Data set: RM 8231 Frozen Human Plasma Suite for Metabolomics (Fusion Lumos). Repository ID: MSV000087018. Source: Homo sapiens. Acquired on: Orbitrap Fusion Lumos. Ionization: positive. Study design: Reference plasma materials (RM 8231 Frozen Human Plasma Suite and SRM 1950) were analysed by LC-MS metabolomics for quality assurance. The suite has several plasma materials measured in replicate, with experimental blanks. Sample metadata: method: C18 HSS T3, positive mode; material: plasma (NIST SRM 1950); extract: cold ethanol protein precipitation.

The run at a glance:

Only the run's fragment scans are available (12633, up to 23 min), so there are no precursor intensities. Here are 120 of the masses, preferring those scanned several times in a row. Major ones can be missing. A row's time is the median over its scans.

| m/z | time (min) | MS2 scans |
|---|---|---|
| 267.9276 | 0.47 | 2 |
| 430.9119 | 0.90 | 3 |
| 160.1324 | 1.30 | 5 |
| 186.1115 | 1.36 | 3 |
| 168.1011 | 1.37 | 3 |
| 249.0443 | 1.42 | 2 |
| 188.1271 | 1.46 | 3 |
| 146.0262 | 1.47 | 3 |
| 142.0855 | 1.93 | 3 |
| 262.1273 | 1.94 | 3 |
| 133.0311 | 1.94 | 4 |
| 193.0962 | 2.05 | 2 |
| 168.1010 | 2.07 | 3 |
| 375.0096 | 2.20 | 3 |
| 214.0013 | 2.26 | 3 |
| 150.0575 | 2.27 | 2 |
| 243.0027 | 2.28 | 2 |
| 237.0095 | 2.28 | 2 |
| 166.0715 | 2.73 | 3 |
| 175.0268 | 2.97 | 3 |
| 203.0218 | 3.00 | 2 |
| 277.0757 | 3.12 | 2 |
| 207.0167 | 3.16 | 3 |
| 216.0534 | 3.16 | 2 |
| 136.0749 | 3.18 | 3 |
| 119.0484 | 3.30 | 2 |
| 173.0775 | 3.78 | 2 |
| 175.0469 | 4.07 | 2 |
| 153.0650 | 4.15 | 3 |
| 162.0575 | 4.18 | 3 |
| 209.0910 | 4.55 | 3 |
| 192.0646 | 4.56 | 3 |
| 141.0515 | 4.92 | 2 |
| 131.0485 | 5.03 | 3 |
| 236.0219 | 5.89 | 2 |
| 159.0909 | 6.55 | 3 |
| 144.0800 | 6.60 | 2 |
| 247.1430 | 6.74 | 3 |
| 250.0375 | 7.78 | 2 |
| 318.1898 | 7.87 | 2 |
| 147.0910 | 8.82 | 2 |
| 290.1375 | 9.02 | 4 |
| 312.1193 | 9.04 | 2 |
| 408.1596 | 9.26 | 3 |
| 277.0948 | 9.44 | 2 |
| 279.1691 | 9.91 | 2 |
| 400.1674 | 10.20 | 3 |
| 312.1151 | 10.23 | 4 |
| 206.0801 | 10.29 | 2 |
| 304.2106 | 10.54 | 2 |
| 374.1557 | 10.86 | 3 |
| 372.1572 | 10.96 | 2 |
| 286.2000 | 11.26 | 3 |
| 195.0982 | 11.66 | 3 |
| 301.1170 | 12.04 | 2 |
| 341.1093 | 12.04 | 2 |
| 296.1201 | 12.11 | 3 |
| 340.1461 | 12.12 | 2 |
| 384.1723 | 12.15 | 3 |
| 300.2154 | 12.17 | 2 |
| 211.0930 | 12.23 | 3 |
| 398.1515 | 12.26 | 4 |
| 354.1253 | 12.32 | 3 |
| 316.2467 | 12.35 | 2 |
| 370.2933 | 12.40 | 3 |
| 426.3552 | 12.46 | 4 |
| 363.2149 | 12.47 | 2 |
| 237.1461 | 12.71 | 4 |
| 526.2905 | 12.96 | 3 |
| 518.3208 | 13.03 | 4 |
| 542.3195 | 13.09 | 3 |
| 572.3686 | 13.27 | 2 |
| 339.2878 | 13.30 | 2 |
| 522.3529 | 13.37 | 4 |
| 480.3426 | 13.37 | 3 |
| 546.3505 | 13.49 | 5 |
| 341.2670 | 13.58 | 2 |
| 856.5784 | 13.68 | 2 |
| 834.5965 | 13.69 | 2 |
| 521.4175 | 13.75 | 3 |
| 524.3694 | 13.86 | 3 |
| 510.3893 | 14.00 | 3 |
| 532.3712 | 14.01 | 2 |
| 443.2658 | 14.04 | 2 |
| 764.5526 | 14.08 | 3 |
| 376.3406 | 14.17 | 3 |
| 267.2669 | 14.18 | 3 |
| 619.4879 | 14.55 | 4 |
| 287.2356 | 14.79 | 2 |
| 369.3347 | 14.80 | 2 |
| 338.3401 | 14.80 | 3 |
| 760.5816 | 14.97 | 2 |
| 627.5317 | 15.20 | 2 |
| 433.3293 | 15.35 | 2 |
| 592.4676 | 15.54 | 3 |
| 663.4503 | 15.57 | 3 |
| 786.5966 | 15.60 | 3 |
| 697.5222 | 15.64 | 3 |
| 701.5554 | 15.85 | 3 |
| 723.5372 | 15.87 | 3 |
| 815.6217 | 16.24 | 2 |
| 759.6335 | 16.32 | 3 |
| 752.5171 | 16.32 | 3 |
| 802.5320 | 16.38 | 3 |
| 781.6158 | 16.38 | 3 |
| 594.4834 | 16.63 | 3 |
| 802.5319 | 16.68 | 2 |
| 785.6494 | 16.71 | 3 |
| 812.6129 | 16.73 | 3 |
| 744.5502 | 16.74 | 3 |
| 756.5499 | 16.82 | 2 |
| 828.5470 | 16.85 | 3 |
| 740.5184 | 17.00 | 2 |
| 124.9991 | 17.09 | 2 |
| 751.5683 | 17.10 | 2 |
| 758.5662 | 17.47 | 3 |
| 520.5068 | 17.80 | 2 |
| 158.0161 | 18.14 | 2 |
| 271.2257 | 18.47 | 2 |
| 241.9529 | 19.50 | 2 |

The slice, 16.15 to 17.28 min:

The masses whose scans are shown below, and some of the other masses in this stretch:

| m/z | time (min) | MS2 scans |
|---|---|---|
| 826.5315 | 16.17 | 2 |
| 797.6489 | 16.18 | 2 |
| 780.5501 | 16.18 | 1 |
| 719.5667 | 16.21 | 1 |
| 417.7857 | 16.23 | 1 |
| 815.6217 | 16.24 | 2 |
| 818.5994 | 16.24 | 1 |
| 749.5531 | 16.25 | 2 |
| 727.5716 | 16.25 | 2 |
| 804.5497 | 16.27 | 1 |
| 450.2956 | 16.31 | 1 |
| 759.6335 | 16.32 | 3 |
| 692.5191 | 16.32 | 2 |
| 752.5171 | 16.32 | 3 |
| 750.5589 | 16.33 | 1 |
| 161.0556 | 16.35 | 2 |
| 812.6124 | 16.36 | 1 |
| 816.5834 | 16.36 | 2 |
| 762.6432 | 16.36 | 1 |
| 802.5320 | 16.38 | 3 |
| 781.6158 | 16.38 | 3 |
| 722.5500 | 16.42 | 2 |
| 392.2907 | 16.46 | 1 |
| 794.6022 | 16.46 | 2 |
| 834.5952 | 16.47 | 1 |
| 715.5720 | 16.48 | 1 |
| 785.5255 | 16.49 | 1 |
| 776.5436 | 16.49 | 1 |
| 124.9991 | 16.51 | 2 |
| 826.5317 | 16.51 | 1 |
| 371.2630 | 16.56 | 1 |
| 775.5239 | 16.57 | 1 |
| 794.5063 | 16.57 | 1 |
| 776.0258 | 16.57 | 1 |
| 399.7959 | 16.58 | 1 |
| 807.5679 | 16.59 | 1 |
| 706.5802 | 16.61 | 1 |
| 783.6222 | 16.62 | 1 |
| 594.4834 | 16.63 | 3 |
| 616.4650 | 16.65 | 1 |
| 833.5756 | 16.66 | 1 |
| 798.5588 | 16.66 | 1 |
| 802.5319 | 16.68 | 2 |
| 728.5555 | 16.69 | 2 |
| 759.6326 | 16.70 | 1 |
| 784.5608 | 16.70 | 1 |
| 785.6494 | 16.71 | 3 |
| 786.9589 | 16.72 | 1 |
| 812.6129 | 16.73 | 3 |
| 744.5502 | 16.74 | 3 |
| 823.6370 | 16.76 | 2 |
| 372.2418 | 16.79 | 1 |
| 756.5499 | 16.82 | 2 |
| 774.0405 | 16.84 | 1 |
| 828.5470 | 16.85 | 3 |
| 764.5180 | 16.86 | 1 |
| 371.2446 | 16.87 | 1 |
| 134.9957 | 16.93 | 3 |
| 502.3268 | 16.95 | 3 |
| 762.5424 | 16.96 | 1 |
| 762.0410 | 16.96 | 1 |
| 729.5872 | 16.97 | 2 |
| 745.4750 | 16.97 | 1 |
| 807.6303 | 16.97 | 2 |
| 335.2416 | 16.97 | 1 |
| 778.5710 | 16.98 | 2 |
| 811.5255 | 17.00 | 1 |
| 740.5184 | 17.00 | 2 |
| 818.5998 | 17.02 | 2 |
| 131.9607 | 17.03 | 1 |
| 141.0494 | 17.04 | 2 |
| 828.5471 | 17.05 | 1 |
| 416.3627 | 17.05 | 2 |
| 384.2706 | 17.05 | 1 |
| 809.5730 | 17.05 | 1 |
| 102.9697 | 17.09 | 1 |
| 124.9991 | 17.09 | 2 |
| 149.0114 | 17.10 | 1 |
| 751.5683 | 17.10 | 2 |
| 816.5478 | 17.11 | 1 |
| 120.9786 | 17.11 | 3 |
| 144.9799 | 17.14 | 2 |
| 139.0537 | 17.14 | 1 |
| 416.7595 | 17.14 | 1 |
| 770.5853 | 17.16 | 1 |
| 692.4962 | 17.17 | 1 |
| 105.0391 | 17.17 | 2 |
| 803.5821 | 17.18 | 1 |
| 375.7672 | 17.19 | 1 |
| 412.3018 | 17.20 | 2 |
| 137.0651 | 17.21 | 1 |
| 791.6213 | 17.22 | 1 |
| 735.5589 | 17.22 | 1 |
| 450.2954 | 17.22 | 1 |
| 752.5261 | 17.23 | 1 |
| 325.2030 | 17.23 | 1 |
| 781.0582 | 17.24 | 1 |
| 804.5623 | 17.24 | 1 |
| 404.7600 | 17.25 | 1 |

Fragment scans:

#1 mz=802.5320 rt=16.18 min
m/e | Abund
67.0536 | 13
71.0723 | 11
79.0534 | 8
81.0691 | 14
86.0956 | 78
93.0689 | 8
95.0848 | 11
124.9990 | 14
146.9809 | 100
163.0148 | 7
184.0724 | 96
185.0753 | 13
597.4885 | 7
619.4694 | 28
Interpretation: The ion is C44H78NNaO8P+. (p = 0.97). Likely class: Glycerophospholipids.
Peak formulas, by exact mass: 67.0536 C5H7+; 79.0534 C6H7+; 81.0691 C6H9+; 86.0956 C5H12N+; 93.0689 C7H9+; 95.0848 C7H11+; 146.9809 C2H5NaO4P+; 619.4694 C41H63O4+

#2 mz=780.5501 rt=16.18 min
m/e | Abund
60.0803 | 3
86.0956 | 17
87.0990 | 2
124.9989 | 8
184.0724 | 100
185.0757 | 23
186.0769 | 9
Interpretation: [M+H]+ of PC 36:5, C44H78NO8P (rule-based lipid annotation).
Peak formulas, by exact mass: 86.0956 C5H12N+; 124.9989 C2H6O4P+; 184.0724 C5H15NO4P+

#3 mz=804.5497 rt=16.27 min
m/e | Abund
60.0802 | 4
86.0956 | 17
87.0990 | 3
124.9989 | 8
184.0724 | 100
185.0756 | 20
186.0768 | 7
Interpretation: Fragments are those of a phosphatidylcholine. Mass fits PC 38:7, C46H78NO8P, as [M+H]+.
Peak formulas, by exact mass: 86.0956 C5H12N+; 124.9989 C2H6O4P+; 184.0724 C5H15NO4P+

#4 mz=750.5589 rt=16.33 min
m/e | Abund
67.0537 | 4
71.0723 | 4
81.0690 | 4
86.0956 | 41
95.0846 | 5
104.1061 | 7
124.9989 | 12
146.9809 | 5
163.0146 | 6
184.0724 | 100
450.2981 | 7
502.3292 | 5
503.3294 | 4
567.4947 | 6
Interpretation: The ion is C40H81NO9P+. (p = 1.00). Likely class: Glycerophospholipids.
Peak formulas, by exact mass: 81.0690 C6H9+; 86.0956 C5H12N+; 95.0846 C7H11+; 104.1061 C5H14NO+; 124.9989 C2H6O4P+; 163.0146 C5H8O4P+; 184.0724 C5H15NO4P+; 503.3294 C23H52O9P+; 567.4947 C35H67O5+

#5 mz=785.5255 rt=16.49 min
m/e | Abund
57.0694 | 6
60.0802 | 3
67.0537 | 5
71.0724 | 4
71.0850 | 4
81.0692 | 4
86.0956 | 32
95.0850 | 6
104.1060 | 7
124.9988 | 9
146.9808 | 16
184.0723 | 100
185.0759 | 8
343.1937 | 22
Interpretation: Small ions: 104.1060 C5H14NO+, 95.0850 C7H11+, 86.0956 C5H12N+, 67.0537 C5H7+, 57.0694 C4H9+.

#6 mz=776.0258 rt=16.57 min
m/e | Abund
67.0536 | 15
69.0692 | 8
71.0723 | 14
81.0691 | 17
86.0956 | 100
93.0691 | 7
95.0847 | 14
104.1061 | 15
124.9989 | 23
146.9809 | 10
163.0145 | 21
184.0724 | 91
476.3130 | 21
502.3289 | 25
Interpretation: Small ions: 104.1061 C5H14NO+, 95.0847 C7H11+, 93.0691 C7H9+, 86.0956 C5H12N+, 81.0691 C6H9+, 69.0692 C5H9+, 67.0536 C5H7+.

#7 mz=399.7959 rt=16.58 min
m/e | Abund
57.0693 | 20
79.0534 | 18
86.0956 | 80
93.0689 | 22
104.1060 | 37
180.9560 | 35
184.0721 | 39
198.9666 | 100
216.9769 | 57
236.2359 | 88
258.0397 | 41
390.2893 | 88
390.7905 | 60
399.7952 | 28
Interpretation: Small ions: 104.1060 C5H14NO+, 93.0689 C7H9+, 86.0956 C5H12N+, 79.0534 C6H7+, 57.0693 C4H9+.

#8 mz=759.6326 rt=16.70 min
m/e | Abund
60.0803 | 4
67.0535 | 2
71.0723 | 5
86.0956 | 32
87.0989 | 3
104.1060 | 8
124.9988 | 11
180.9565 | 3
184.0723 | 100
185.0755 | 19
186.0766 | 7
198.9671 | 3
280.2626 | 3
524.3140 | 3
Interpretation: Lipid: SM 38:1;O2 (C43H87N2O6P, [M+H]+).
Peak formulas, by exact mass: 60.0803 C3H10N+; 86.0956 C5H12N+; 104.1060 C5H14NO+; 124.9988 C2H6O4P+; 184.0723 C5H15NO4P+

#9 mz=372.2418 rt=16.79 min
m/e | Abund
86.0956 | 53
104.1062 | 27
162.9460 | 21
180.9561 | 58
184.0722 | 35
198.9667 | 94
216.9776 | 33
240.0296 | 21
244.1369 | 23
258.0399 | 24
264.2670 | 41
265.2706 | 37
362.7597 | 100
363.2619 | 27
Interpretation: Small ions: 104.1062 C5H14NO+, 86.0956 C5H12N+.

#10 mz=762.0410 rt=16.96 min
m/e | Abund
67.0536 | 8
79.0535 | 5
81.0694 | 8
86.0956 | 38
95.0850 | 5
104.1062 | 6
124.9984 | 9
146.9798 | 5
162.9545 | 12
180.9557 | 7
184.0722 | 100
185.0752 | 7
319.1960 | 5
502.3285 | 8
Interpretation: Small ions: 104.1062 C5H14NO+, 95.0850 C7H11+, 86.0956 C5H12N+, 81.0694 C6H9+, 79.0535 C6H7+, 67.0536 C5H7+.

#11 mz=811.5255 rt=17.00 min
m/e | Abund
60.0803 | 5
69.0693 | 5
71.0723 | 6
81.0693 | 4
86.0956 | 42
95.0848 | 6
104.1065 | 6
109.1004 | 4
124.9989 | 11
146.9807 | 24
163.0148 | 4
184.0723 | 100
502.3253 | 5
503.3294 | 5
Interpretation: Small ions: 104.1065 C5H14NO+, 95.0848 C7H11+, 86.0956 C5H12N+, 69.0693 C5H9+.

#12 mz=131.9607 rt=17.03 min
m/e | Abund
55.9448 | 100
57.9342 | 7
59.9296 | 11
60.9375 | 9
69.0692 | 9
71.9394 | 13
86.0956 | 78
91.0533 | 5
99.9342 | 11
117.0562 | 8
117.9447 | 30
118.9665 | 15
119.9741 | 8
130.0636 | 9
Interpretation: Likely inorganic or metal-containing ion. (p = 0.80)

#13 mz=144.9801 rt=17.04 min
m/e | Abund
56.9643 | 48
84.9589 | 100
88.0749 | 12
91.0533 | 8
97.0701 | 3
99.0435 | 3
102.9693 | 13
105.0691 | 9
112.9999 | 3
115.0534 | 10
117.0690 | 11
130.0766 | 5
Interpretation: Likely inorganic or metal-containing ion. A better scan would help confirm this. (p = 0.78)

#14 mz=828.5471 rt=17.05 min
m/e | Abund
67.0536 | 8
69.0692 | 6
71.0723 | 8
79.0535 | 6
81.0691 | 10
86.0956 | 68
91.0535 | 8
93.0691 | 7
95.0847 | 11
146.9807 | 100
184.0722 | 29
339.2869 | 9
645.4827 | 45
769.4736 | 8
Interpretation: Likely formula C46H80NO8P ([M+Na]+, ion C46H80NNaO8P+). (p = 0.83).
Peak formulas, by exact mass: 67.0536 C5H7+; 69.0692 C5H9+; 79.0535 C6H7+; 81.0691 C6H9+; 86.0956 C5H12N+; 91.0535 C7H7+; 93.0691 C7H9+; 95.0847 C7H11+; 146.9807 C2H5NaO4P+; 339.2869 C21H39O3+; 769.4736 C43H71NaO8P+

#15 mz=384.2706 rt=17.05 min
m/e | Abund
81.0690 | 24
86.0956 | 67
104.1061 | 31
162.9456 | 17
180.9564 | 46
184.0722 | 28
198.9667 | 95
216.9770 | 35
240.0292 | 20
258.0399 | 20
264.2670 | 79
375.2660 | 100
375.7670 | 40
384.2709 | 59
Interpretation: Small ions: 104.1061 C5H14NO+, 86.0956 C5H12N+, 81.0690 C6H9+.

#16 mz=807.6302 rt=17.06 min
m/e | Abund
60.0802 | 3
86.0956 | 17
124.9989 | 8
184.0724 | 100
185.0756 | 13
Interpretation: Tentative composition C45H89N2NaO6P+. (p = 0.77).
Peak formulas, by exact mass: 86.0956 C5H12N+

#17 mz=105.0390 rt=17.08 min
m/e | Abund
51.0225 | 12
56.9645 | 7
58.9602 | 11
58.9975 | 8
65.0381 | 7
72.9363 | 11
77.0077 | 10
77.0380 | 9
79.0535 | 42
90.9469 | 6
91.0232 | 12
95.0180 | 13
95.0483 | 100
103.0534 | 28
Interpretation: Unknown.

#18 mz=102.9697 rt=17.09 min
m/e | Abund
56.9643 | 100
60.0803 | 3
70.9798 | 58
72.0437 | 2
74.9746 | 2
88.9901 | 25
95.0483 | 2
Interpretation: Probably not a sample metabolite as such: calcium adduct ion, CaCH3O3+. (p = 0.91)

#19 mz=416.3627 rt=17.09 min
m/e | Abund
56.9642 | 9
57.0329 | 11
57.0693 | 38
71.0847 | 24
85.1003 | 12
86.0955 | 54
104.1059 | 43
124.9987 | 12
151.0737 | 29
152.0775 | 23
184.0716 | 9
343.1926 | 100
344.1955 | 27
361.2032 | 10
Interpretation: Small ions: 104.1059 C5H14NO+, 86.0955 C5H12N+, 85.1003 C6H13+, 71.0847 C5H11+, 57.0693 C4H9+, 57.0329 C3H5O+.

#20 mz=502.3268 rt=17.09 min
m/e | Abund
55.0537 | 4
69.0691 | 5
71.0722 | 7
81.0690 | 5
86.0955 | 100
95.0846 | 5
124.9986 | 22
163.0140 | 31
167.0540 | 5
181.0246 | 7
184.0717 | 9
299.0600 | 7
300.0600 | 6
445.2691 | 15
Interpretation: Tentative composition C26H49NO6P+. (p = 0.87).
Peak formulas, by exact mass: 55.0537 C4H7+; 69.0691 C5H9+; 81.0690 C6H9+; 86.0955 C5H12N+; 95.0846 C7H11+; 124.9986 C2H6O4P+; 163.0140 C5H8O4P+; 181.0246 C5H10O5P+; 184.0717 C5H15NO4P+; 445.2691 C23H42O6P+

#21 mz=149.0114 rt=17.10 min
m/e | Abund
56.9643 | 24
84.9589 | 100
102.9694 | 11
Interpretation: Probably not a sample metabolite as such: calcium adduct ion, CaC3H9O4+. (p = 0.96)

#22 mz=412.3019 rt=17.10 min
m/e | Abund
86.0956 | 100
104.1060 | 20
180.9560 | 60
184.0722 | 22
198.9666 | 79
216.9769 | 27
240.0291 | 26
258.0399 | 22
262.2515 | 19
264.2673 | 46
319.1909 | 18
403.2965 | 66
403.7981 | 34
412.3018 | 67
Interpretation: Small ions: 104.1060 C5H14NO+, 86.0956 C5H12N+.

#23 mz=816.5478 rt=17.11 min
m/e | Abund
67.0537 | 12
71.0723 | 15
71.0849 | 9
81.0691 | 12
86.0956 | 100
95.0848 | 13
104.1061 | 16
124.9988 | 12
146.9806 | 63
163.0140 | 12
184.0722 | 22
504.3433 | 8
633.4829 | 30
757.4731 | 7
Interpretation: Likely formula C45H80NO8P ([M+Na]+, ion C45H80NNaO8P+). (p = 0.87). Likely class: Glycerophospholipids.
Peak formulas, by exact mass: 67.0537 C5H7+; 71.0849 C5H11+; 81.0691 C6H9+; 86.0956 C5H12N+; 95.0848 C7H11+; 104.1061 C5H14NO+; 146.9806 C2H5NaO4P+; 633.4829 C42H65O4+; 757.4731 C42H71NaO8P+

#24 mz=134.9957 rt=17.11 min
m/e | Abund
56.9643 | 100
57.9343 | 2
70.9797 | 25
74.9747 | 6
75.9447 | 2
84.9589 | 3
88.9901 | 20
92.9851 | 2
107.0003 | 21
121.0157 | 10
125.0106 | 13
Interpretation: Probably not a sample metabolite as such: calcium adduct ion, CaC2H7O4+. (p = 0.93)

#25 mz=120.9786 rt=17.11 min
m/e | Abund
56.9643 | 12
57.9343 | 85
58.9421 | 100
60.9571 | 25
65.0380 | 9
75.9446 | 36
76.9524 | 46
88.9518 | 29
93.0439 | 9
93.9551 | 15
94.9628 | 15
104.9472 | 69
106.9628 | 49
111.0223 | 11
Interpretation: Likely inorganic or metal-containing ion. (p = 0.80)

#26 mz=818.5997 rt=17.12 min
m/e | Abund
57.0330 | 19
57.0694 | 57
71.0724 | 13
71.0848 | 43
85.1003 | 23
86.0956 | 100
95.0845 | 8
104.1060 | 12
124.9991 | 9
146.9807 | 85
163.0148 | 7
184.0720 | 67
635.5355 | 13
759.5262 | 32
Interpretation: Losses from the precursor: C3H9N to 759.5262. Small ions: 104.1060 C5H14NO+, 95.0845 C7H11+, 86.0956 C5H12N+, 85.1003 C6H13+, 71.0848 C5H11+, 57.0694 C4H9+, 57.0330 C3H5O+.

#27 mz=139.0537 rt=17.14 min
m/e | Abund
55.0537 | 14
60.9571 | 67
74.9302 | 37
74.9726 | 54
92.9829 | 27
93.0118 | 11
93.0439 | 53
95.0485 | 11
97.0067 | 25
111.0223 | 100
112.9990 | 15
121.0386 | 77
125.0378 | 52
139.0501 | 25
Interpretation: Losses from the precursor: C2H4 to 111.0223, C3H6 to 97.0067, C2H6O to 93.0118.

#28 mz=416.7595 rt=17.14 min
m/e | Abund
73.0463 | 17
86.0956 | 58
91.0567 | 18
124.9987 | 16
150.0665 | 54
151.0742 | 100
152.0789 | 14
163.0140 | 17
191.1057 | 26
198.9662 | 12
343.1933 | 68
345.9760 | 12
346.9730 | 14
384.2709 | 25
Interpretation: Small ions: 86.0956 C5H12N+.

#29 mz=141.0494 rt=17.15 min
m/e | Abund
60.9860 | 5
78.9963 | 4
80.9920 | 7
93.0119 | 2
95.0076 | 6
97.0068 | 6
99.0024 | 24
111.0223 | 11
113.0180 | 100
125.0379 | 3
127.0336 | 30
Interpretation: Losses from the precursor: C2H4 to 113.0180, C3H6 to 99.0024.

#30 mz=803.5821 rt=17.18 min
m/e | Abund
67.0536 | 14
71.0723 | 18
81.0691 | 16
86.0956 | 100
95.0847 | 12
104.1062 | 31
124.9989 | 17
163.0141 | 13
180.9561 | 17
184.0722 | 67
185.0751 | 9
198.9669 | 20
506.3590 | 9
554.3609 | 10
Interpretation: Small ions: 104.1062 C5H14NO+, 95.0847 C7H11+, 86.0956 C5H12N+, 81.0691 C6H9+, 67.0536 C5H7+.

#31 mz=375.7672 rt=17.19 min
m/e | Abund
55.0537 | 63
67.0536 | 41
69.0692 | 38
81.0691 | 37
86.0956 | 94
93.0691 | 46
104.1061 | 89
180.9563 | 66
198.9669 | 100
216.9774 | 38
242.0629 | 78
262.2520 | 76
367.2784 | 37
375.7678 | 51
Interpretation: Small ions: 104.1061 C5H14NO+, 93.0691 C7H9+, 86.0956 C5H12N+, 81.0691 C6H9+, 69.0692 C5H9+, 67.0536 C5H7+, 55.0537 C4H7+.

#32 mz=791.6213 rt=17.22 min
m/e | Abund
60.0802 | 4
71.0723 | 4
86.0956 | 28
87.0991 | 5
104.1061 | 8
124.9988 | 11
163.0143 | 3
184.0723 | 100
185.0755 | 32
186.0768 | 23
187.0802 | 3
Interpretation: Small ions: 104.1061 C5H14NO+, 86.0956 C5H12N+.

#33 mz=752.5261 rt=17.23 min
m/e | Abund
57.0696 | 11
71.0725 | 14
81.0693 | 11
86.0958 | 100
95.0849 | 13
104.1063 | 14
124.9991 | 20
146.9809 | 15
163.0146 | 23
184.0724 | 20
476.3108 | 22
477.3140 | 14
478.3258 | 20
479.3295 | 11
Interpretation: Small ions: 104.1063 C5H14NO+, 95.0849 C7H11+, 86.0958 C5H12N+, 81.0693 C6H9+, 57.0696 C4H9+.

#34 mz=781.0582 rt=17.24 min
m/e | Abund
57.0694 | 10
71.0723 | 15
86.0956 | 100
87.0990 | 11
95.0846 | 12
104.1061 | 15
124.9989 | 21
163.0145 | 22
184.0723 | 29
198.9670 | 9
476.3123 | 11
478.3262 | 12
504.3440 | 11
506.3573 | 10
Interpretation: Small ions: 104.1061 C5H14NO+, 95.0846 C7H11+, 86.0956 C5H12N+, 57.0694 C4H9+.

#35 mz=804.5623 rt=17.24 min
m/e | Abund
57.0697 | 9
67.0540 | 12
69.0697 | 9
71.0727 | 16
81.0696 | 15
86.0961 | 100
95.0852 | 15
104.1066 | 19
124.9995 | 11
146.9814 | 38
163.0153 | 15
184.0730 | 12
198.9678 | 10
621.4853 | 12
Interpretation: Small ions: 104.1066 C5H14NO+, 95.0852 C7H11+, 86.0961 C5H12N+, 81.0696 C6H9+, 69.0697 C5H9+, 67.0540 C5H7+, 57.0697 C4H9+.

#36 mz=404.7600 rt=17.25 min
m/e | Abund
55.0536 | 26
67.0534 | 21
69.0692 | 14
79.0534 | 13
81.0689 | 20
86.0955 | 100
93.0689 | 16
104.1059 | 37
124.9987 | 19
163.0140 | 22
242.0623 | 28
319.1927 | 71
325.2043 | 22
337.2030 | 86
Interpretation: Small ions: 104.1059 C5H14NO+, 93.0689 C7H9+, 86.0955 C5H12N+, 81.0689 C6H9+, 79.0534 C6H7+, 69.0692 C5H9+, 67.0534 C5H7+, 55.0536 C4H7+.

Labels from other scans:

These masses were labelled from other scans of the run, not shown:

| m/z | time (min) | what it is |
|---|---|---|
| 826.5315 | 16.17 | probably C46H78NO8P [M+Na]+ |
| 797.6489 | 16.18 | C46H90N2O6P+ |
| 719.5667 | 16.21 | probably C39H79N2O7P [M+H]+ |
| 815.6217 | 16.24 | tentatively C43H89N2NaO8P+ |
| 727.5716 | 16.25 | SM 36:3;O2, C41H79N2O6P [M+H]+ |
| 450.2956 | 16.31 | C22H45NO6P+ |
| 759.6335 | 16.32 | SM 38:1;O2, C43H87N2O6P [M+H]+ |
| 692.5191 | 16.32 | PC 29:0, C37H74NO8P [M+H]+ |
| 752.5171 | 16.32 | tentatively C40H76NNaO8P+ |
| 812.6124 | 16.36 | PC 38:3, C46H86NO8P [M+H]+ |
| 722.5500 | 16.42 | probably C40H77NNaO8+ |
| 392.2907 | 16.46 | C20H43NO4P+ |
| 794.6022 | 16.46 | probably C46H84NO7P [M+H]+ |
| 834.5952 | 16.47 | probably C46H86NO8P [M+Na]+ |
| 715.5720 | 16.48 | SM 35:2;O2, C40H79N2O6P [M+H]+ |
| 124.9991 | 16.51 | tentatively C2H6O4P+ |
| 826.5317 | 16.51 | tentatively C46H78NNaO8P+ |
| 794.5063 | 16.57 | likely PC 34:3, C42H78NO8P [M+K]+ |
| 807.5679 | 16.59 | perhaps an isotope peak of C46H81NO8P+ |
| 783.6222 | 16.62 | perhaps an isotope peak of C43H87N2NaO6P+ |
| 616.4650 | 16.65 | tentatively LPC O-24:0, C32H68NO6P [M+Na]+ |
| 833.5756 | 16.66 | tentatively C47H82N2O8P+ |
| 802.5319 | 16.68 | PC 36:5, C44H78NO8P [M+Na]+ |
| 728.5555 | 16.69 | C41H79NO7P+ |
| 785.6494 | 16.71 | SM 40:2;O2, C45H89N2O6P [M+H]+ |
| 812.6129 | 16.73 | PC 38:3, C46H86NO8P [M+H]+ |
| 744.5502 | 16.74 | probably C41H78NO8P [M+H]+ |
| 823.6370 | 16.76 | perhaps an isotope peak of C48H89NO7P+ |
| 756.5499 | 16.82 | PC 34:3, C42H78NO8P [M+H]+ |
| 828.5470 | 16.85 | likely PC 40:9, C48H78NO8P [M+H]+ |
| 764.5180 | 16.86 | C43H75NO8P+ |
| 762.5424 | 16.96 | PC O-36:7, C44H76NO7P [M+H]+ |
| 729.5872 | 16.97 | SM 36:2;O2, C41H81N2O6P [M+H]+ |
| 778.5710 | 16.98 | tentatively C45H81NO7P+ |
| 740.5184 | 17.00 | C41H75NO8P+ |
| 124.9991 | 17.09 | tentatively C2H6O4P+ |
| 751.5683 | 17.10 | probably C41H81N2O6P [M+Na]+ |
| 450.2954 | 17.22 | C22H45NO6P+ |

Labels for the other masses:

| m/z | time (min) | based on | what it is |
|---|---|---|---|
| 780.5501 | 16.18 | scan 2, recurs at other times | PC 36:5, C44H78NO8P [M+H]+ (perhaps background, or a peak's tail) |
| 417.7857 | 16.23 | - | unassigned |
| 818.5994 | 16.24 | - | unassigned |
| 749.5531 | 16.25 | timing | probably [M+Na]+ of the molecule that gives 727.5716 (SM 36:3;O2) |
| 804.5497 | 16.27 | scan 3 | PC 38:7, C46H78NO8P [M+H]+ |
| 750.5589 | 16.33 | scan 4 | C40H81NO9P+ |
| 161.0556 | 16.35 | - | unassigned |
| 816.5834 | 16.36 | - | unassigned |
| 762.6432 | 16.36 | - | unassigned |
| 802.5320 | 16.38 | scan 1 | C44H78NNaO8P+ |
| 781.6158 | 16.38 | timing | probably [M+Na]+ of the molecule that gives 759.6335 (SM 38:1;O2) |
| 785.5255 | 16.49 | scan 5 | unassigned |
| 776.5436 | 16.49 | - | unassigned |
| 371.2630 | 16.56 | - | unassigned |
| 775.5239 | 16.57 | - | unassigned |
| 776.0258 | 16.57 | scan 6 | unassigned |
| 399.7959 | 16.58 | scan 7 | unassigned |
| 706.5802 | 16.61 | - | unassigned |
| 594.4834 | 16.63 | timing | probably [M+H]+ of the molecule that gives 616.4650 (tentatively LPC O-24:0) |
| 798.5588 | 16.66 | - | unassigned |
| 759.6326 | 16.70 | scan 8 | SM 38:1;O2, C43H87N2O6P [M+H]+ |
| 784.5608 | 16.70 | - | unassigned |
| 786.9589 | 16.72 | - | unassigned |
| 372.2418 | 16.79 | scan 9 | unassigned |
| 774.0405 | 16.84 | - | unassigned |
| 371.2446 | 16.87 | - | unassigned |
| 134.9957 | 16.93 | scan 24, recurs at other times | probably a calcium adduct ion (perhaps background, or a peak's tail) |
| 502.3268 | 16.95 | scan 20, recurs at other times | tentatively C26H49NO6P+ (perhaps background, or a peak's tail) |
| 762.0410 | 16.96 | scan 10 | unassigned |
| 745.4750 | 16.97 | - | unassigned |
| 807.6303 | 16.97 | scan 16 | tentatively C45H89N2NaO6P+ |
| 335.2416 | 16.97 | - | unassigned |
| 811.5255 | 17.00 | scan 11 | unassigned |
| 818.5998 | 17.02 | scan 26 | unassigned |
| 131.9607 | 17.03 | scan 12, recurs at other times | probably an inorganic or metal-containing ion (perhaps background, or a peak's tail) |
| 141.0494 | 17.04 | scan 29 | unassigned |
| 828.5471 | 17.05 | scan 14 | probably C46H80NO8P [M+Na]+ |
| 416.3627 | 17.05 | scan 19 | unassigned |
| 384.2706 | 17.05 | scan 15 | unassigned |
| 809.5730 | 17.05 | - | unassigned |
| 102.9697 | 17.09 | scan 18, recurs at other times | probably a calcium adduct ion (perhaps background, or a peak's tail) |
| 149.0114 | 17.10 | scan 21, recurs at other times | probably a calcium adduct ion (perhaps background, or a peak's tail) |
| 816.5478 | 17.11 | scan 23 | probably C45H80NO8P [M+Na]+ |
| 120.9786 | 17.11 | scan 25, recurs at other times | probably an inorganic or metal-containing ion (perhaps background, or a peak's tail) |
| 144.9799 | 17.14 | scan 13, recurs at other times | probably an inorganic or metal-containing ion (perhaps background, or a peak's tail) |
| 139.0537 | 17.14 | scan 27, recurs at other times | unassigned (perhaps background, or a peak's tail) |
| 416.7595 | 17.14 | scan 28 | unassigned |
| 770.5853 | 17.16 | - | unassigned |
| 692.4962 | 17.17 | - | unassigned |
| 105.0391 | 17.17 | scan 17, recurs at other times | unassigned (perhaps background, or a peak's tail) |
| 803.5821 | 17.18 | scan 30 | unassigned |
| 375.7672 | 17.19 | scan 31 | unassigned |
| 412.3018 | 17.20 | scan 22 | unassigned |
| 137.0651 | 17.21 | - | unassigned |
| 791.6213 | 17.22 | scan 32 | unassigned |
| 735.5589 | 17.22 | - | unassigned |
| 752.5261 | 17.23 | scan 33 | unassigned |
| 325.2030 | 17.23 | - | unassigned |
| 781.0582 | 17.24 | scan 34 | unassigned |
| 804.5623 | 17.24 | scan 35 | unassigned |
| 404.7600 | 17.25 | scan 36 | unassigned |

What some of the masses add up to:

- At 16.25 min, 2 masses probably come from one molecule, SM 36:3;O2 (C41H79N2O6P): 727.5716 [M+H]+ and 749.5531 [M+Na]+.
- At 16.32 min, 2 masses probably come from one molecule, SM 38:1;O2 (C43H87N2O6P): 759.6335 [M+H]+ and 781.6158 [M+Na]+.
- At 16.65 min, 2 masses probably come from one molecule, tentatively LPC O-24:0 (C32H68NO6P): 616.4650 [M+Na]+ and 594.4834 [M+H]+.